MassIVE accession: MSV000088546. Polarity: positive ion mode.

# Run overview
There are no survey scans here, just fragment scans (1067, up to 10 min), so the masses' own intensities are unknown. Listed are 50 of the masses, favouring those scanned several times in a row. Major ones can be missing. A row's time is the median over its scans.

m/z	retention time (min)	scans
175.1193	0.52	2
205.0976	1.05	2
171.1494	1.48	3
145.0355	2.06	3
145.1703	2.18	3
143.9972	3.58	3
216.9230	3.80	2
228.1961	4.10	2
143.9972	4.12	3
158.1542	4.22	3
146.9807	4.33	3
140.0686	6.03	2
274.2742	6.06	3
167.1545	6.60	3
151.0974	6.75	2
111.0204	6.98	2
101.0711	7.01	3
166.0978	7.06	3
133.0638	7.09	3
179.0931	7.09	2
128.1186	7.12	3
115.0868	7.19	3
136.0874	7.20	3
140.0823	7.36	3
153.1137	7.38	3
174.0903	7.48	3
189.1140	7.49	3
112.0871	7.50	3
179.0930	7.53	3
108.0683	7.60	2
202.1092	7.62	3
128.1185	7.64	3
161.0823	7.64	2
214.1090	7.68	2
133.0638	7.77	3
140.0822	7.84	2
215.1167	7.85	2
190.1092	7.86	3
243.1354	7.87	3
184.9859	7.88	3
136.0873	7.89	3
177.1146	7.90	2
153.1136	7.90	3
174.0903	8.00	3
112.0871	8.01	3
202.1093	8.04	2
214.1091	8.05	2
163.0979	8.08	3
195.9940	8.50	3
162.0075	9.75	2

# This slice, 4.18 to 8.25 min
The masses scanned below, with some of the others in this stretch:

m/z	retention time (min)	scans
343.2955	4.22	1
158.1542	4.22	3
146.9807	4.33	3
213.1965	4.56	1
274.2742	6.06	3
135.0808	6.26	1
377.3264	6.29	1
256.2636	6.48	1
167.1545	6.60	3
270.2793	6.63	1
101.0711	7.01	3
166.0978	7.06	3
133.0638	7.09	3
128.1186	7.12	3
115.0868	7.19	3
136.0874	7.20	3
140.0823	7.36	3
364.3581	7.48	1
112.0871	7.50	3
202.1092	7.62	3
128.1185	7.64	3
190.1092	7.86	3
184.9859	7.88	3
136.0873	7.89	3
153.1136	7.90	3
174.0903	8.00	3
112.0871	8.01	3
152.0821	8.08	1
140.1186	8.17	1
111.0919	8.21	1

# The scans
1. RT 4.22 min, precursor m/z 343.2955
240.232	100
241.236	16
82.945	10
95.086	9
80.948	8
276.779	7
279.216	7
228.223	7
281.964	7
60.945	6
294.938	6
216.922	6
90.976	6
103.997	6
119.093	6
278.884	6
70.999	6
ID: Composition C19H39N2O3+; not identified further. Likely class: Carboxylic acids and derivatives.
Peaks:
  95.086 C7H11+
  240.232 C15H30NO+ loss of C4H9NO2

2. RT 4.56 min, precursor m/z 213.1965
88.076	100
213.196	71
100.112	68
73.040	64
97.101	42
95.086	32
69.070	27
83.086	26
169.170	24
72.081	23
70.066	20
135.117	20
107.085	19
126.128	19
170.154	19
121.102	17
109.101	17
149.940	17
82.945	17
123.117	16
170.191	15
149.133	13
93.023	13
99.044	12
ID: Likely formula C12H24N2O ([M+H]+, ion C12H25N2O+).
Peaks:
  69.070 C5H9+ loss of C7H16N2O
  70.066 C4H8N+ loss of C8H17NO
  72.081 C4H10N+ loss of C8H15NO
  73.040 C2H5N2O+ loss of C10H20
  83.086 C6H11+ loss of C6H14N2O
  88.076 C4H10NO+ loss of C8H15N
  95.086 C7H11+ loss of C5H14N2O
  97.101 C7H13+ loss of C5H12N2O
  100.112 C6H14N+ loss of C6H11NO
  107.085 C8H11+
  109.101 C8H13+ loss of C4H12N2O
  121.102 C9H13+
  123.117 C9H15+ loss of C3H10N2O
  126.128 C8H16N+ loss of C4H9NO
  135.117 C10H15+
  149.133 C11H17+
  169.170 C10H21N2+ loss of C2H4O
  170.154 C10H20NO+ loss of C2H5N
  170.191 C11H24N+ loss of HNCO
  213.196 C12H25N2O+ precursor

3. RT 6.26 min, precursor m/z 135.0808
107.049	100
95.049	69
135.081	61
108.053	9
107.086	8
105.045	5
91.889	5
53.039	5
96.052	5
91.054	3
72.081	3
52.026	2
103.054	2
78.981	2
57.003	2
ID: Composition C9H11O+; not identified further.
Peaks:
  53.039 C4H5+ loss of C5H6O
  95.049 C6H7O+ loss of C3H4
  107.049 C7H7O+ loss of C2H4
  107.086 C8H11+ loss of CO
  135.081 C9H11O+ precursor

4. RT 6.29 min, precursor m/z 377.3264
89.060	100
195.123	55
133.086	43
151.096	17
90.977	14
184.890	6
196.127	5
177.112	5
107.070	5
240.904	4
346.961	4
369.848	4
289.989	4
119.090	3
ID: Likely formula C21H44O5 ([M+H]+, ion C21H45O5+). Likely class: Organooxygen compounds.
Peaks:
  107.070 C4H11O3+
  151.096 C6H15O4+
  195.123 C8H19O5+ loss of C13H26
Chance of each structure for C21H44O5 [M+H]+:
  2-[2-[2-(2-tridecoxyethoxy)ethoxy]ethoxy]ethanol, CCCCCCCCCCCCCOCCOCCOCCOCCO: 0.46
  2-[2-[2-[2-(11-methyldodecoxy)ethoxy]ethoxy]ethoxy]ethanol, CC(C)CCCCCCCCCCOCCOCCOCCOCCO: 0.03
  none of these: 0.51

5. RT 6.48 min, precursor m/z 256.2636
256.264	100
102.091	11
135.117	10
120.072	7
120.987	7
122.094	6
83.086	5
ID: Likely formula C16H33NO ([M+H]+, ion C16H34NO+).
Peaks:
  83.086 C6H11+ loss of C10H23NO
  102.091 C5H12NO+ loss of C11H22
  135.117 C10H15+
  256.264 C16H34NO+ precursor

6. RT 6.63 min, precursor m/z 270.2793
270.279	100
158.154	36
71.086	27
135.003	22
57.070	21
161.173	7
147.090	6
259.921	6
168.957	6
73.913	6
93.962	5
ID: Likely formula C17H35NO ([M+H]+, ion C17H36NO+).
Peaks:
  57.070 C4H9+
  71.086 C5H11+ loss of C12H25NO
  158.154 C9H20NO+ loss of C8H16
  270.279 C17H36NO+ precursor
Chance of each structure for C17H35NO [M+H]+:
  N,N-bis(2-ethylhexyl)formamide, CCCCC(CC)CN(C=O)CC(CC)CCCC: 0.24
  N-octylnonanamide, CCCCCCCCNC(=O)CCCCCCCC: 0.06
  N,N-dioctylformamide, CCCCCCCCN(C=O)CCCCCCCC: 0.04
  none of these: 0.66

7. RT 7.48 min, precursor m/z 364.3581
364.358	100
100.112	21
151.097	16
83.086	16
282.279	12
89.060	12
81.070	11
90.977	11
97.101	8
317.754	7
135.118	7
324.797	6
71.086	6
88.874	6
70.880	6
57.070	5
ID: Composition C24H46NO+; not identified further.
Peaks:
  57.070 C4H9+
  71.086 C5H11+
  81.070 C6H9+
  83.086 C6H11+
  97.101 C7H13+
  100.112 C6H14N+
  135.118 C10H15+
  282.279 C18H36NO+ loss of C6H10
  364.358 C24H46NO+ precursor

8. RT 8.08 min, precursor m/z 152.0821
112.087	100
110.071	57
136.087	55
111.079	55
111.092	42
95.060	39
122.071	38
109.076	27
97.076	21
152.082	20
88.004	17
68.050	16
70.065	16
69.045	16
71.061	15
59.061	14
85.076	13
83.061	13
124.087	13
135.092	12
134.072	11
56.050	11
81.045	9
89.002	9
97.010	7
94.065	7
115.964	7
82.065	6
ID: Composition C7H10N3O+; not identified further.
Peaks:
  56.050 C3H6N+ loss of C4H4N2O
  59.061 C2H7N2+ loss of C5H3NO
  68.050 C4H6N+ loss of C3H4N2O
  69.045 C3H5N2+ loss of C4H5NO
  70.065 C4H8N+ loss of C3H2N2O
  71.061 C3H7N2+ loss of C4H3NO
  81.045 C4H5N2+ loss of C3H5NO
  82.065 C5H8N+ loss of C2H2N2O
  83.061 C4H7N2+ loss of C3H3NO
  85.076 C4H9N2+ loss of C3HNO
  94.065 C6H8N+ loss of CH2N2O
  95.060 C5H7N2+ loss of C2H3NO
  97.076 C5H9N2+ loss of C2HNO
  109.076 C6H9N2+ loss of HNCO
  110.071 C5H8N3+ loss of C2H2O
  122.071 C6H8N3+ loss of CH2O
  124.087 C6H10N3+ loss of CO
  134.072 C7H8N3+ loss of H2O
  152.082 C7H10N3O+ precursor

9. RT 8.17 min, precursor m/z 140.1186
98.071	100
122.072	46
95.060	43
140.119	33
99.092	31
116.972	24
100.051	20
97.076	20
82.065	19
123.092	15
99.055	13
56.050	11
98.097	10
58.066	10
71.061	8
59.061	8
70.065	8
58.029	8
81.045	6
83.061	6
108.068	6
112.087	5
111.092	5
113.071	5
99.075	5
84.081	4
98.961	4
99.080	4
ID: Composition C7H14N3+; not identified further.
Peaks:
  56.050 C3H6N+ loss of C4H8N2
  58.066 C3H8N+ loss of C4H6N2
  59.061 C2H7N2+ loss of C5H7N
  70.065 C4H8N+ loss of C3H6N2
  71.061 C3H7N2+ loss of C4H7N
  81.045 C4H5N2+ loss of C3H9N
  82.065 C5H8N+ loss of C2H6N2
  83.061 C4H7N2+ loss of C3H7N
  84.081 C5H10N+ loss of C2H4N2
  95.060 C5H7N2+ loss of C2H7N
  97.076 C5H9N2+ loss of C2H5N
  98.071 C4H8N3+ loss of C3H6
  98.097 C6H12N+ loss of CH2N2
  99.092 C5H11N2+ loss of C2H3N
  111.092 C6H11N2+ loss of CH3N
  112.087 C5H10N3+ loss of C2H4
  123.092 C7H11N2+ loss of NH3
  140.119 C7H14N3+ precursor

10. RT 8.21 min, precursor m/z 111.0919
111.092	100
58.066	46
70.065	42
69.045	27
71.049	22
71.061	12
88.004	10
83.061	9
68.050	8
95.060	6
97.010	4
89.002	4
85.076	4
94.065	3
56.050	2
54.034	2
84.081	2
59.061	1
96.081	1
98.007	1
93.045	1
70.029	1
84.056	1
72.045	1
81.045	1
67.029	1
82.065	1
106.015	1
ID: Composition C6H11N2+; not identified further.
Peaks:
  54.034 C3H4N+ loss of C3H7N
  56.050 C3H6N+ loss of C3H5N
  58.066 C3H8N+ loss of C3H3N
  68.050 C4H6N+ loss of C2H5N
  69.045 C3H5N2+ loss of C3H6
  70.065 C4H8N+ loss of C2H3N
  71.061 C3H7N2+ loss of C3H4
  83.061 C4H7N2+ loss of C2H4
  85.076 C4H9N2+ loss of C2H2
  94.065 C6H8N+ loss of NH3
  95.060 C5H7N2+ loss of CH4
  111.092 C6H11N2+ precursor

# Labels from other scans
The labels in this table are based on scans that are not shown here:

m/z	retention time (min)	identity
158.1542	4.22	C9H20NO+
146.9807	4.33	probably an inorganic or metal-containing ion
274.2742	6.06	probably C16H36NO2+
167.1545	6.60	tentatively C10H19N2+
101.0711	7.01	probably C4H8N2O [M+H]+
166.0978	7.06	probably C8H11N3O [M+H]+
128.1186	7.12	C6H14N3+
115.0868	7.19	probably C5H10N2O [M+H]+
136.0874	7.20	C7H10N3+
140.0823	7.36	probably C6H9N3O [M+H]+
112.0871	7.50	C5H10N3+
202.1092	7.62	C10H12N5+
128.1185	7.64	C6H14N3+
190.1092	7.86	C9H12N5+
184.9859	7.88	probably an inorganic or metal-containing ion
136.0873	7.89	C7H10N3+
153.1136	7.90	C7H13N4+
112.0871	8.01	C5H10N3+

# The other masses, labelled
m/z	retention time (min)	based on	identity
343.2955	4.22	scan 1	C19H39N2O3+
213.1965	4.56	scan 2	probably C12H24N2O [M+H]+
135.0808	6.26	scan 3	C9H11O+
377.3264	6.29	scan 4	probably C21H44O5 [M+H]+
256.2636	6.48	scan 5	probably C16H33NO [M+H]+
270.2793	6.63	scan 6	probably C17H35NO [M+H]+
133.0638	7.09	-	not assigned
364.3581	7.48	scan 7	C24H46NO+
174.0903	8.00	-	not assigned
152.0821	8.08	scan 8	C7H10N3O+
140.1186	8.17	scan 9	C7H14N3+
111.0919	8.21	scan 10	C6H11N2+